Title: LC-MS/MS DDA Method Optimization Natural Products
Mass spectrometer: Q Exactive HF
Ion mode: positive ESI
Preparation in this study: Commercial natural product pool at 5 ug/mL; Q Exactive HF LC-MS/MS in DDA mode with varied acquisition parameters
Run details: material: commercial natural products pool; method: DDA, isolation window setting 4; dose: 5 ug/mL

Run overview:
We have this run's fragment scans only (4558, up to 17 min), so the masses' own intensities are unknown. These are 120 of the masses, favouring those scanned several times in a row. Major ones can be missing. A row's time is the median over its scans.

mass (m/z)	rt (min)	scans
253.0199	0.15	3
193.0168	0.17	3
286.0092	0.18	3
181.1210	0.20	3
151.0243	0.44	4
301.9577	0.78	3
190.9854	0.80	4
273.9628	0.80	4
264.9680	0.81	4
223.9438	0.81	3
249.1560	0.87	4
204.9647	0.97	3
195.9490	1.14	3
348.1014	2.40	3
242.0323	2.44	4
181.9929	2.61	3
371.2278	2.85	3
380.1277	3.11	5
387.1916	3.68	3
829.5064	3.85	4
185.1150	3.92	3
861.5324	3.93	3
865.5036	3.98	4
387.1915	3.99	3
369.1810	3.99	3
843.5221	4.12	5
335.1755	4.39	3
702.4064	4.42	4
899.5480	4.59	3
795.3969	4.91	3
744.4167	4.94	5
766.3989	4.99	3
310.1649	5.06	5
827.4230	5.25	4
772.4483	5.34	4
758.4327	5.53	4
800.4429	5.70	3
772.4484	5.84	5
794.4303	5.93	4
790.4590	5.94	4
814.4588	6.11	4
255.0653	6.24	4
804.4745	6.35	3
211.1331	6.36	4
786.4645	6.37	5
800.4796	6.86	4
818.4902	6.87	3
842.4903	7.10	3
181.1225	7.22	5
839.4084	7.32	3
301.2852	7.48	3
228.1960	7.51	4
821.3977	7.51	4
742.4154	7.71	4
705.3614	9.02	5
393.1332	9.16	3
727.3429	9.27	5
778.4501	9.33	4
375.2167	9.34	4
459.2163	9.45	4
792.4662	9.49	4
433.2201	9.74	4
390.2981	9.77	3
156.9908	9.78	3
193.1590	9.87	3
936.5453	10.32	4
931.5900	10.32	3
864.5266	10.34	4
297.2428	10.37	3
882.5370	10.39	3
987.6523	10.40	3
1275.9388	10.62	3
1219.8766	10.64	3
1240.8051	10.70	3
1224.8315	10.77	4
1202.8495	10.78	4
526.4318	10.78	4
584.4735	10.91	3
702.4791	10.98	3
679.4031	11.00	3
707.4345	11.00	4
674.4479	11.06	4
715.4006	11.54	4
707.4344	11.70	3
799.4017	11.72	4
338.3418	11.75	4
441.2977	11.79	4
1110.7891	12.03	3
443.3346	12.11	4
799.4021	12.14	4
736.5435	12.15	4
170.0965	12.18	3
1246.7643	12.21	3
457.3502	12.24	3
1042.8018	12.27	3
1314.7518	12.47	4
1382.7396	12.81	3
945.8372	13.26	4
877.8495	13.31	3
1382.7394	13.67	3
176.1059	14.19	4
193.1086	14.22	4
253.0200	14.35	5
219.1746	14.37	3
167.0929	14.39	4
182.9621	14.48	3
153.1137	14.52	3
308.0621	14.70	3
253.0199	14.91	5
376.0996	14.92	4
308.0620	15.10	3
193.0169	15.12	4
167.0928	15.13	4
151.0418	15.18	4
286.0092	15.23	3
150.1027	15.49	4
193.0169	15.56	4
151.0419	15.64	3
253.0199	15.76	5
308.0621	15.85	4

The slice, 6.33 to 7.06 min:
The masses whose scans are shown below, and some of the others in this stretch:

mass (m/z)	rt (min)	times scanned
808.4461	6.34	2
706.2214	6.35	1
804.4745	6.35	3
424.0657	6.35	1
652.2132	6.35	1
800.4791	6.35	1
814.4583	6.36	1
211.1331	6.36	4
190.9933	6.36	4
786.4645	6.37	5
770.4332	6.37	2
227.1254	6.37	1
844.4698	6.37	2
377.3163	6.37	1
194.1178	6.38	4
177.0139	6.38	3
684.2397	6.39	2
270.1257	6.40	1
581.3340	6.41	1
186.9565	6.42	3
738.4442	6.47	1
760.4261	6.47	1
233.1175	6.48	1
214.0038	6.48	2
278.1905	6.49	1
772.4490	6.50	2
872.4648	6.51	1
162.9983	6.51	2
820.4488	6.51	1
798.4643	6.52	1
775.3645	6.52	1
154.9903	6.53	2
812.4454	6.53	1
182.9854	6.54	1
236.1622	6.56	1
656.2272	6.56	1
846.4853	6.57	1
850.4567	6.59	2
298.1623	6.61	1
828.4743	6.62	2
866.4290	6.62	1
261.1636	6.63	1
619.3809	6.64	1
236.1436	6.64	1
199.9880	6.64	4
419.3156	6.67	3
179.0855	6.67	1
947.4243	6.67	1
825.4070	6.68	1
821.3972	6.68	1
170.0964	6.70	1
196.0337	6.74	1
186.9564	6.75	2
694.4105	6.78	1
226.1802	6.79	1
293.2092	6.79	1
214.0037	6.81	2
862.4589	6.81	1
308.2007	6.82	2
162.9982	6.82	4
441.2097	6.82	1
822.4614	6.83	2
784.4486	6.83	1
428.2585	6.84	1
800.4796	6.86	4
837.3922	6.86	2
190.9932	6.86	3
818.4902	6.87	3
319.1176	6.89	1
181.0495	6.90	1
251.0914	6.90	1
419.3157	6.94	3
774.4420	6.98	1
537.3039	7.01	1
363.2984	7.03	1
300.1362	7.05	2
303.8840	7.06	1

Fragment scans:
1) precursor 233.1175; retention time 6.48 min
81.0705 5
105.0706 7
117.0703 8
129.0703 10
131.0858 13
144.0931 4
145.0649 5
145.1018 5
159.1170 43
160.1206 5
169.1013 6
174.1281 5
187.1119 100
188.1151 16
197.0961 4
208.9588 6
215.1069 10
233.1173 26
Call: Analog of Dehydrocostus lactone (C=C1C(=O)OC2C1CCC(=C)C1CCC(=C)C12); mass difference +1.9793, +O -CH2. Likely C14H16O3, observed as [M+H]+. The scaffold is a hypothesis.
Annotated peaks:
  m/z 233.1173 precursor
  m/z 215.1069 C14H15O2+ (H2O lost)
  m/z 197.0961 C14H13O+ (2 H2O lost)
  m/z 187.1119 C13H15O+ (CH2O2 lost)
  m/z 169.1013 C13H13+ (CH2O2 + H2O lost)
  m/z 159.1170 C12H15+ (C2H2O3 lost)
  m/z 145.1018 C11H13+ (C3H4O3 lost)
  m/z 145.0649 C10H9O+ (C4H8O2 lost)
  m/z 131.0858 C10H11+ (C4H6O3 lost)
  m/z 129.0703 C10H9+ (C4H8O3 lost)
  m/z 117.0703 C9H9+ (C5H8O3 lost)
  m/z 105.0706 C8H9+ (C6H8O3 lost)
  m/z 81.0705 C6H9+ (C8H8O3 lost)

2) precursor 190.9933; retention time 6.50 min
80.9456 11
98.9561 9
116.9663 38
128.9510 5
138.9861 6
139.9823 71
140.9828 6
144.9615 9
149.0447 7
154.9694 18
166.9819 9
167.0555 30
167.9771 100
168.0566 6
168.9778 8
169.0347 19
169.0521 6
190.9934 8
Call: Reads as inorganic or metal-containing ion.

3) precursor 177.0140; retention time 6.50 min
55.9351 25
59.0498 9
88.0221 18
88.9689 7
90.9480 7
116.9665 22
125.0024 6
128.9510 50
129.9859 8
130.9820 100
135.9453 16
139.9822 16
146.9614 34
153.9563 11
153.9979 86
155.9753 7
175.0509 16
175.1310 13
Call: Reads as inorganic or metal-containing ion. This scan alone may not settle the call.

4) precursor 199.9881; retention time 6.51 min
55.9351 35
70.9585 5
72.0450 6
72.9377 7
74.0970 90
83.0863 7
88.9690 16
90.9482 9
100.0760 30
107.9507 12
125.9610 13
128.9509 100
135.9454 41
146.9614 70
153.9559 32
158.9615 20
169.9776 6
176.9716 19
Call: Reads as inorganic or metal-containing ion.

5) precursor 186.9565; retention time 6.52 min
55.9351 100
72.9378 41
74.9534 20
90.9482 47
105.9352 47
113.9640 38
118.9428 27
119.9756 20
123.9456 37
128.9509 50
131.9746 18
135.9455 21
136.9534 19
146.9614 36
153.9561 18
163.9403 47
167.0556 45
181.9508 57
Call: Reads as inorganic or metal-containing ion.

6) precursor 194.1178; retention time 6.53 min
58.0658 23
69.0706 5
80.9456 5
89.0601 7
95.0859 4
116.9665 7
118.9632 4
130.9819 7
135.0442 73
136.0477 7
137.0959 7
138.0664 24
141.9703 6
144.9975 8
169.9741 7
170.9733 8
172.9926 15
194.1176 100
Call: Ion C11H16NO2+, likely [M+H]+ of C11H15NO2; structure open.
Annotated peaks:
  m/z 194.1176 precursor
  m/z 137.0959 C9H13O+ (C2H3NO lost)
  m/z 135.0442 C8H7O2+ (C3H9N lost)
  m/z 95.0859 C7H11+ (C4H5NO2 lost)
  m/z 69.0706 C5H9+ (C6H7NO2 lost)
  m/z 58.0658 C3H8N+ (C8H8O2 lost)

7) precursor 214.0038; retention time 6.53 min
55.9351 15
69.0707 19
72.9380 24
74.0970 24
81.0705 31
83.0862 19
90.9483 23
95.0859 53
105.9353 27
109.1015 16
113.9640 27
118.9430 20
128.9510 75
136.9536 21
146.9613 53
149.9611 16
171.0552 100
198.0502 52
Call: Reads as inorganic or metal-containing ion.

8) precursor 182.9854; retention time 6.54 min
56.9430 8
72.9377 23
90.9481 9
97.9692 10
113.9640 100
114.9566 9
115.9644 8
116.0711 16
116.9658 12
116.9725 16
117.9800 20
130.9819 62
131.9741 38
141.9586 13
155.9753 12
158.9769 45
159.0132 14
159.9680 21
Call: Reads as inorganic or metal-containing ion.

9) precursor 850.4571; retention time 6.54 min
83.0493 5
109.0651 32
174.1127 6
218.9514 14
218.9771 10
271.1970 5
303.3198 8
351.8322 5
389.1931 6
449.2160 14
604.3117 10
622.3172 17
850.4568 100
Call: [M+Na]+ of C42H69NO15; best candidate, uncertain: josamycin, COC1C(OC(C)=O)CC(=O)OC(C)CC=CC=CC(O)C(C)CC(CC=O)C1OC1OC(C)C(OC2CC(C)(O)C(OC(=O)CC(C)C)C(C)O2)C(N(C)C)C1O.
Annotated peaks:
  m/z 850.4568 precursor
  m/z 449.2160 C22H34NaO8+
  m/z 389.1931 C20H30NaO6+
  m/z 174.1127 C8H16NO3+
  m/z 109.0651 C7H9O+
  m/z 83.0493 C5H7O+
Chance of each structure for C42H69NO15 [M+Na]+:
  josamycin, COC1C(OC(C)=O)CC(=O)OC(C)CC=CC=CC(O)C(C)CC(CC=O)C1OC1OC(C)C(OC2CC(C)(O)C(OC(=O)CC(C)C)C(C)O2)C(N(C)C)C1O: 0.67
  COC1C(OC(C)=O)CC(=O)OC(C)CC(O)C=CC=CC(C)CC(CC=O)C1OC1OC(C)C(OC2CC(C)(O)C(OC(=O)CC(C)C)C(C)O2)C(N(C)C)C1O: 0.10
  COC(=O)C1CC(=O)OC(C)CC=CC=CC(O)C(C)CC(CC=O)C(OC2OC(C)C(OC3CC(C)(O)C(OC(=O)CC(C)C)C(C)O3)C(N(C)C)C2O)C1OC: 0.05
  COC1C(O)CC(=O)OC(C)CC=CC=CC(OC(C)=O)C(C)CC(CC=O)C1OC1OC(C)C(OC2CC(C)(O)C(OC(=O)CC(C)C)C(C)O2)C(N(C)C)C1O: 0.04
  CCCC(=O)OC1C(C)OC(OC2C(C)OC(OC3C(CC=O)CC(C)C(OC(C)=O)C=CC=CCC(C)OC(=O)CC(O)C3OC)C(O)C2N(C)C)CC1(C)OC: 0.04
  none of these: 0.10

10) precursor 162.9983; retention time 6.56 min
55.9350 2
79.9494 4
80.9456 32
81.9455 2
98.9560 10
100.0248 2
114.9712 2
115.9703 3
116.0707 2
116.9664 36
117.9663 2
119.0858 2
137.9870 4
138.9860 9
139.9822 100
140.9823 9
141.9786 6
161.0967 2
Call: Reads as inorganic or metal-containing ion.

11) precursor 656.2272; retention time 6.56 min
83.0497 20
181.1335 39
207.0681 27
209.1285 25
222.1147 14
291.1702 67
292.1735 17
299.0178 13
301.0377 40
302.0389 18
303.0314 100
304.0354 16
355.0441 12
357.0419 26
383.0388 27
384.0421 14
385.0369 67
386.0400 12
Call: Low-mass fragments fit 83.0497 C5H7O+. Tentative formulas, best first: C32H38N3O10S+ 0.26.

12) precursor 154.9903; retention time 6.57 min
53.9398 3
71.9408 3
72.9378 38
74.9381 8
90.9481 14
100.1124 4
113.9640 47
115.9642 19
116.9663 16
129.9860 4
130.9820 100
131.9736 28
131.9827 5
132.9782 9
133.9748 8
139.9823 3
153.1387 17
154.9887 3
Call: Reads as inorganic or metal-containing ion.

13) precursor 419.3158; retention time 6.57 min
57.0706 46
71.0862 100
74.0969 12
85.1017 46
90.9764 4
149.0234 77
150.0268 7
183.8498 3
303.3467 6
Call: Ion C26H43O4+, likely [M+H]+ of C26H42O4; structure open.
Annotated peaks:
  m/z 149.0234 C8H5O3+
  m/z 85.1017 C6H13+
  m/z 71.0862 C5H11+
  m/z 57.0706 C4H9+

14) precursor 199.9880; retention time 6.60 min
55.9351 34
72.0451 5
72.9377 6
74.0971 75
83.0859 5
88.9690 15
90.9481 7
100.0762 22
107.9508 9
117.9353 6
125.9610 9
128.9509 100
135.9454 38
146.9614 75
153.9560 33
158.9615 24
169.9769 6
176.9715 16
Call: Reads as inorganic or metal-containing ion.

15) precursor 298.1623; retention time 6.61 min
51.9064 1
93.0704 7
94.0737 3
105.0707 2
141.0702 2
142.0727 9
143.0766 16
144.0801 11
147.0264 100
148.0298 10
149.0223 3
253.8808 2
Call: Tentative formulas, best first: C19H24NS+ 0.81. If right, neutral C19H23NS, [M+H]+. Under C19H24NS+: fragment formulas: 147.0264 C9H7S+, 144.0801 C10H10N+, 93.0704 C7H9+.

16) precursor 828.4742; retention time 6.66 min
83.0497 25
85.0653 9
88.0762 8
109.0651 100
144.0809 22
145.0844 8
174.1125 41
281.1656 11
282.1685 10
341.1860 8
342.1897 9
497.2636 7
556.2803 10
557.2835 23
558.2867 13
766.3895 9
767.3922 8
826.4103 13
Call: Appears at about the same time as scan 9, and together they fit one molecule, C42H69NO15, as [M+Na]+ there and [M+H]+ here. Likely josamycin, COC1C(OC(C)=O)CC(=O)OC(C)CC=CC=CC(O)C(C)CC(CC=O)C1OC1OC(C)C(OC2CC(C)(O)C(OC(=O)CC(C)C)C(C)O2)C(N(C)C)C1O (C42H69NO15, [M+H]+).
Annotated peaks:
  m/z 557.2835 C27H43NO11+•
  m/z 174.1125 C8H16NO3+
  m/z 144.0809 C10H10N+
  m/z 109.0651 C7H9O+
  m/z 88.0762 C4H10NO+
  m/z 85.0653 C5H9O+ from *C(=O)CC(C)C
  m/z 83.0497 C5H7O+
Chance of each structure for C42H69NO15 [M+H]+:
  josamycin, COC1C(OC(C)=O)CC(=O)OC(C)CC=CC=CC(O)C(C)CC(CC=O)C1OC1OC(C)C(OC2CC(C)(O)C(OC(=O)CC(C)C)C(C)O2)C(N(C)C)C1O: 0.74
  COC1C(OC(C)=O)CC(=O)OC(C)CC(O)C=CC=CC(C)CC(CC=O)C1OC1OC(C)C(OC2CC(C)(O)C(OC(=O)CC(C)C)C(C)O2)C(N(C)C)C1O: 0.05
  none of these: 0.21

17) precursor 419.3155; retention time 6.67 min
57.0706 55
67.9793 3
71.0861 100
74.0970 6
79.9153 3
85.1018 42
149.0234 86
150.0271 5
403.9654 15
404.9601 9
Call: Ion C26H43O4+, likely [M+H]+ of C26H42O4; structure open. Likely class: Benzene and substituted derivatives.
Annotated peaks:
  m/z 149.0234 C8H5O3+
  m/z 85.1018 C6H13+
  m/z 71.0861 C5H11+
  m/z 57.0706 C4H9+

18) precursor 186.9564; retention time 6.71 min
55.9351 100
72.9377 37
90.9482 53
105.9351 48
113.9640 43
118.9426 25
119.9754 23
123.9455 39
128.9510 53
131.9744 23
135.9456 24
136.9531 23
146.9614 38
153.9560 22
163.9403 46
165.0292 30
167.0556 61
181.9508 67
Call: Reads as inorganic or metal-containing ion.

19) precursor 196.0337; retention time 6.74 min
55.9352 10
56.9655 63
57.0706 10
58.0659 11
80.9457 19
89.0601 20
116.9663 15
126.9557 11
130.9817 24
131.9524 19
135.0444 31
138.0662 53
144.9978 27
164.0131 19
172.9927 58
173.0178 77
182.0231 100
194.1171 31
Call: Not annotated.

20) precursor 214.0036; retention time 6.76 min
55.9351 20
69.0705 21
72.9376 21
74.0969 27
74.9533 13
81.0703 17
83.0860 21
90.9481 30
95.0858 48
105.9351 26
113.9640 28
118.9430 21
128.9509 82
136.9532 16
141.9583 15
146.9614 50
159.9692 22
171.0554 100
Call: Reads as inorganic or metal-containing ion.

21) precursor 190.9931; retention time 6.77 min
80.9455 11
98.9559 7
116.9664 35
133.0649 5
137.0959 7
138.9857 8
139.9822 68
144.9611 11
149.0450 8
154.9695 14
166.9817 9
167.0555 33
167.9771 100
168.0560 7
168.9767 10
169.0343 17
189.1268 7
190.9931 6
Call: Reads as inorganic or metal-containing ion.

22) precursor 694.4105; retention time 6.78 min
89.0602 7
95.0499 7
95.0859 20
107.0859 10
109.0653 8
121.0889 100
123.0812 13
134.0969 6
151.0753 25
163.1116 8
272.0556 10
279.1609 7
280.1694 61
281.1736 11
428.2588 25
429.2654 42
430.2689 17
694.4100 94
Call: Low-mass fragments fit 163.1116 C11H15O+, 134.0969 C9H12N+, 109.0653 C7H9O+, 107.0859 C8H11+, 95.0859 C7H11+, 89.0602 C4H9O2+.

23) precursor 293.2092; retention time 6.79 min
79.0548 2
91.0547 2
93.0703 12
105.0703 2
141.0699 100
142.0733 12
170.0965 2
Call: The ion is C21H26N+. Likely class: Naphthalenes. The selected precursor is its M+1 isotope peak.

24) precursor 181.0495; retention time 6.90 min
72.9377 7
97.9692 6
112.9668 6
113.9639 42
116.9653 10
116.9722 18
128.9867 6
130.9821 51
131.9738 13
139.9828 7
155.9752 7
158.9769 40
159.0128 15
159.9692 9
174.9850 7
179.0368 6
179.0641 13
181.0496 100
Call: The ion is C9H9O4+. This scan alone may not settle the call. Much of the strong signal is not assigned to this ion.

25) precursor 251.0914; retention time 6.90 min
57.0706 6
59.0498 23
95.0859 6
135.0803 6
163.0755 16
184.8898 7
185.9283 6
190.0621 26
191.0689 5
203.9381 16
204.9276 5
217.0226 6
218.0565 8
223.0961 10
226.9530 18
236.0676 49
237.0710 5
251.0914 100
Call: Tentative composition C13H15O5+. May be an in-source fragment.
Annotated peaks:
  m/z 251.0914 precursor
  m/z 236.0676 C12H12O5+•
  m/z 223.0961 C12H15O4+ (CO lost)
  m/z 190.0621 C11H10O3+•
  m/z 163.0755 C10H11O2+ (C3H4O3 lost)
  m/z 135.0803 C9H11O+ (C4H4O4 lost)
  m/z 95.0859 C7H11+ (C6H4O5 lost)
  m/z 59.0498 C3H7O+ (C10H8O4 lost)
  m/z 57.0706 C4H9+ (C9H6O5 lost)

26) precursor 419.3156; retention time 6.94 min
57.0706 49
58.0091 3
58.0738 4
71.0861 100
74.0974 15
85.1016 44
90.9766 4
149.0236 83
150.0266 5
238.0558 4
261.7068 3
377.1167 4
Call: Ion C26H43O4+, likely [M+H]+ of C26H42O4; structure open. Likely class: Benzene and substituted derivatives.
Annotated peaks:
  m/z 149.0236 C8H5O3+
  m/z 85.1016 C6H13+
  m/z 71.0861 C5H11+
  m/z 57.0706 C4H9+

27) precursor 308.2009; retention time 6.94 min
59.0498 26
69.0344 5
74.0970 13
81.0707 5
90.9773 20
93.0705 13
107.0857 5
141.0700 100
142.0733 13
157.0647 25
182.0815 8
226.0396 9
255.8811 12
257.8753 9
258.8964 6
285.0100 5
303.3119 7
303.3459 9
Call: Ion C21H26NO+, likely [M+H]+ of C21H25NO; structure open. This scan alone may not settle the call.
Annotated peaks:
  m/z 157.0647 C11H9O+ (C10H17N lost)
  m/z 141.0700 C11H9+ (C10H17NO lost)
  m/z 107.0857 C8H11+
  m/z 93.0705 C7H9+
  m/z 81.0707 C6H9+
  m/z 74.0970 C4H12N+
  m/z 69.0344 C4H5O+
  m/z 59.0498 C3H7O+
Chance of each structure for C21H25NO [M+H]+:
  CC(C)(C)C#CC=CC[N+](C)([O-])Cc1cccc2ccccc12: 0.15
  Hydroxyterbinafine, CN(CC=CC#CC(C)(C)CO)Cc1cccc2ccccc12: 0.12
  none of these: 0.73

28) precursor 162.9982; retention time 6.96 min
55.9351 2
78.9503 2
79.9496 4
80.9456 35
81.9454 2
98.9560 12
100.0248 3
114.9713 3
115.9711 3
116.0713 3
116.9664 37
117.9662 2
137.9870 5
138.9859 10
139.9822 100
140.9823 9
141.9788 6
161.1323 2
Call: Reads as inorganic or metal-containing ion.

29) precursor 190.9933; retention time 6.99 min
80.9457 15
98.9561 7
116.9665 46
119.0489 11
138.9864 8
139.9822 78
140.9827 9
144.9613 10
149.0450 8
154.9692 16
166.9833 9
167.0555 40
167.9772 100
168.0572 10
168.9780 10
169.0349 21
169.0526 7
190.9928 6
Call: Reads as inorganic or metal-containing ion.

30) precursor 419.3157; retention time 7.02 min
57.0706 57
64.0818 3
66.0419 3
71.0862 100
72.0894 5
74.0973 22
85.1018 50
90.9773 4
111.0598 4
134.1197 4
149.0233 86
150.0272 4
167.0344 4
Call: Ion C26H43O4+, likely [M+H]+ of C26H42O4; structure open.
Annotated peaks:
  m/z 149.0233 C8H5O3+
  m/z 85.1018 C6H13+
  m/z 71.0862 C5H11+
  m/z 57.0706 C4H9+

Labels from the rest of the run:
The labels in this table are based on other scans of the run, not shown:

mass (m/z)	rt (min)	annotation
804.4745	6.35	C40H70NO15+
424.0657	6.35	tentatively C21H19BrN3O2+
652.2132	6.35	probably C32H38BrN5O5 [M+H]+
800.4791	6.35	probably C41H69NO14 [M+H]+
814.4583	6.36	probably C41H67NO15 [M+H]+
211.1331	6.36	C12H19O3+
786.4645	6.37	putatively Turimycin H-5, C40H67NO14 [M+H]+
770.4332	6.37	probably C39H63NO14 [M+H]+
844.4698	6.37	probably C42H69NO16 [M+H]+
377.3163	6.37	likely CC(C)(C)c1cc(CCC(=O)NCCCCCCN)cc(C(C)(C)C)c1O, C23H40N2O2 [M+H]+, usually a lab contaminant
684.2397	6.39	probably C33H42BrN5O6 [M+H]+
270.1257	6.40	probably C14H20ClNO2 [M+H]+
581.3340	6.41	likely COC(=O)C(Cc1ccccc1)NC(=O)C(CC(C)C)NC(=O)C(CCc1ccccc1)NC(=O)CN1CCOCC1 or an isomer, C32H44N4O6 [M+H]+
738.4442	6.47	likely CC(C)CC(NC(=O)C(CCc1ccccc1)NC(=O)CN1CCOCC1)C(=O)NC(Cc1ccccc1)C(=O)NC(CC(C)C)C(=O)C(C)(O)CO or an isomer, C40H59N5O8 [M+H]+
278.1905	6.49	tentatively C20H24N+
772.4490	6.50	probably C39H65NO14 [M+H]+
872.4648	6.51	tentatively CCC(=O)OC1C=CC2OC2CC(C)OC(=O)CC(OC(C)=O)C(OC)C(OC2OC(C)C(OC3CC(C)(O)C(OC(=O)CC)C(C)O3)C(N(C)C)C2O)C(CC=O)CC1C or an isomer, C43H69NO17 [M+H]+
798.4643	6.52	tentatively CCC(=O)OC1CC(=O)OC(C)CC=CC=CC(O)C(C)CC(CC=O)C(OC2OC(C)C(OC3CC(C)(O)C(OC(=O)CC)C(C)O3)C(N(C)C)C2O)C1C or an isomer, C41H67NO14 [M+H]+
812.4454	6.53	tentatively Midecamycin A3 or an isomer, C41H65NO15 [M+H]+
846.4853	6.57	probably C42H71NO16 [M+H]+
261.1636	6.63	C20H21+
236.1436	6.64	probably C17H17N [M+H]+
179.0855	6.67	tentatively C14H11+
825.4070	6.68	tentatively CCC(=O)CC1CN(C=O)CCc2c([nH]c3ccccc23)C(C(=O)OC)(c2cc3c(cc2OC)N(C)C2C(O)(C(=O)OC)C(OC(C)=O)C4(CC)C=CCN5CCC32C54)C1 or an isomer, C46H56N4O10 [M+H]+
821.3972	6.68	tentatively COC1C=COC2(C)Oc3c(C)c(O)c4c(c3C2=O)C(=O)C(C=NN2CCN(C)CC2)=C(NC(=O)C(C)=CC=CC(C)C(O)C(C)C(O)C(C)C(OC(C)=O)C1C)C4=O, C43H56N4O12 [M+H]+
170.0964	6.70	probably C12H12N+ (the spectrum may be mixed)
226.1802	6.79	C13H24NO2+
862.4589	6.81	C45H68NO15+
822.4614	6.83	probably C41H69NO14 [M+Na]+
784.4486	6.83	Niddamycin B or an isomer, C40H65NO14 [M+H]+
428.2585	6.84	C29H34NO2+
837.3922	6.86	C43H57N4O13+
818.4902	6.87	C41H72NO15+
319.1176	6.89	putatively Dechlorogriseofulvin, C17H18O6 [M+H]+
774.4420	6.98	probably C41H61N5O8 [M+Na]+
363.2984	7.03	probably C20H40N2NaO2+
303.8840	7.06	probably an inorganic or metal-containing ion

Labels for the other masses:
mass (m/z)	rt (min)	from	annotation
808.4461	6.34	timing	probably [M+Na]+ of the molecule that gives 786.4645 (putatively Turimycin H-5)
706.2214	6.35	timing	probably [M+Na]+ of the molecule that gives 684.2397 (C33H42BrN5O6)
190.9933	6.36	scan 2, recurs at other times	probably an inorganic or metal-containing ion (perhaps background, or a peak's tail)
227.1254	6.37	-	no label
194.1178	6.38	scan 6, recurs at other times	probably C11H15NO2 [M+H]+ (perhaps background, or a peak's tail)
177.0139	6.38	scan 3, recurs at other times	probably an inorganic or metal-containing ion (perhaps background, or a peak's tail)
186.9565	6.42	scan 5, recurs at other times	probably an inorganic or metal-containing ion (perhaps background, or a peak's tail)
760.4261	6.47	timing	probably [M+Na]+ of the molecule that gives 738.4442 (C40H59N5O8)
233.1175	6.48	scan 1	probably C14H16O3 [M+H]+
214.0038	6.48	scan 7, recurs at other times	probably an inorganic or metal-containing ion (perhaps background, or a peak's tail)
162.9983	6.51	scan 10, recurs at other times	probably an inorganic or metal-containing ion (perhaps background, or a peak's tail)
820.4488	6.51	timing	probably [M+Na]+ of the molecule that gives 798.4643 (C41H67NO14)
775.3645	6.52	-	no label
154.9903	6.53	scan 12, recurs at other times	probably an inorganic or metal-containing ion (perhaps background, or a peak's tail)
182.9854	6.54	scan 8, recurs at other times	probably an inorganic or metal-containing ion (perhaps background, or a peak's tail)
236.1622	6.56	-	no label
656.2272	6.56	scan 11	no label
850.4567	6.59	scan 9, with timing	probably [M+Na]+ of the molecule that gives 828.4743 (likely josamycin)
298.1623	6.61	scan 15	no label
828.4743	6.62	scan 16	likely josamycin, C42H69NO15 [M+H]+
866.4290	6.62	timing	probably [M+K]+ of the molecule that gives 828.4743 (likely josamycin)
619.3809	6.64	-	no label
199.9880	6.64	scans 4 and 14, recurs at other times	probably an inorganic or metal-containing ion (perhaps background, or a peak's tail)
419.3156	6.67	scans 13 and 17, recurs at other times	probably C26H42O4 [M+H]+ (perhaps background, or a peak's tail)
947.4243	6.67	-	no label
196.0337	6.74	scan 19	no label
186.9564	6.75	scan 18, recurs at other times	probably an inorganic or metal-containing ion (perhaps background, or a peak's tail)
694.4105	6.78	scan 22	no label
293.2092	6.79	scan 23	perhaps an isotope peak of C21H26N+
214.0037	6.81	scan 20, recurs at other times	probably an inorganic or metal-containing ion (perhaps background, or a peak's tail)
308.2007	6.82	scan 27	probably C21H25NO [M+H]+
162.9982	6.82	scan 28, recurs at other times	probably an inorganic or metal-containing ion (perhaps background, or a peak's tail)
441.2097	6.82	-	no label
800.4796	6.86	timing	probably [M+H]+ of the molecule that gives 822.4614 (C41H69NO14)
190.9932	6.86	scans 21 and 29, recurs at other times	probably an inorganic or metal-containing ion (perhaps background, or a peak's tail)
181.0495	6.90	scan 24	probably C9H9O4+ (the spectrum may be mixed)
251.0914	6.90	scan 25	tentatively C13H15O5+
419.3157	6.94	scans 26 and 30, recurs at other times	probably C26H42O4 [M+H]+ (perhaps background, or a peak's tail)
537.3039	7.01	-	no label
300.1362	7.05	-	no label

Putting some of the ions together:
- At 6.37 min, 2 masses probably come from one molecule, putatively Turimycin H-5 (C40H67NO14): 786.4645 [M+H]+ and 808.4461 [M+Na]+.
- At 6.39 min, 2 masses probably come from one molecule, C33H42BrN5O6: 684.2397 [M+H]+ and 706.2214 [M+Na]+.
- At 6.47 min, 2 masses probably come from one molecule, likely CC(C)CC(NC(=O)C(CCc1ccccc1)NC(=O)CN1CCOCC1)C(=O)NC(Cc1ccccc1)C(=O)NC(CC(C)C)C(=O)C(C)(O)CO or an isomer (C40H59N5O8): 738.4442 [M+H]+ and 760.4261 [M+Na]+.
- At 6.52 min, 2 masses probably come from one molecule, tentatively CCC(=O)OC1CC(=O)OC(C)CC=CC=CC(O)C(C)CC(CC=O)C(OC2OC(C)C(OC3CC(C)(O)C(OC(=O)CC)C(C)O3)C(N(C)C)C2O)C1C or an isomer (C41H67NO14): 798.4643 [M+H]+ and 820.4488 [M+Na]+.
- At 6.62 min, 3 masses probably come from one molecule, likely josamycin (C42H69NO15): 828.4743 [M+H]+, 850.4567 [M+Na]+ and 866.4290 [M+K]+.
- At 6.83 min, 2 masses probably come from one molecule, C41H69NO14: 822.4614 [M+Na]+ and 800.4796 [M+H]+.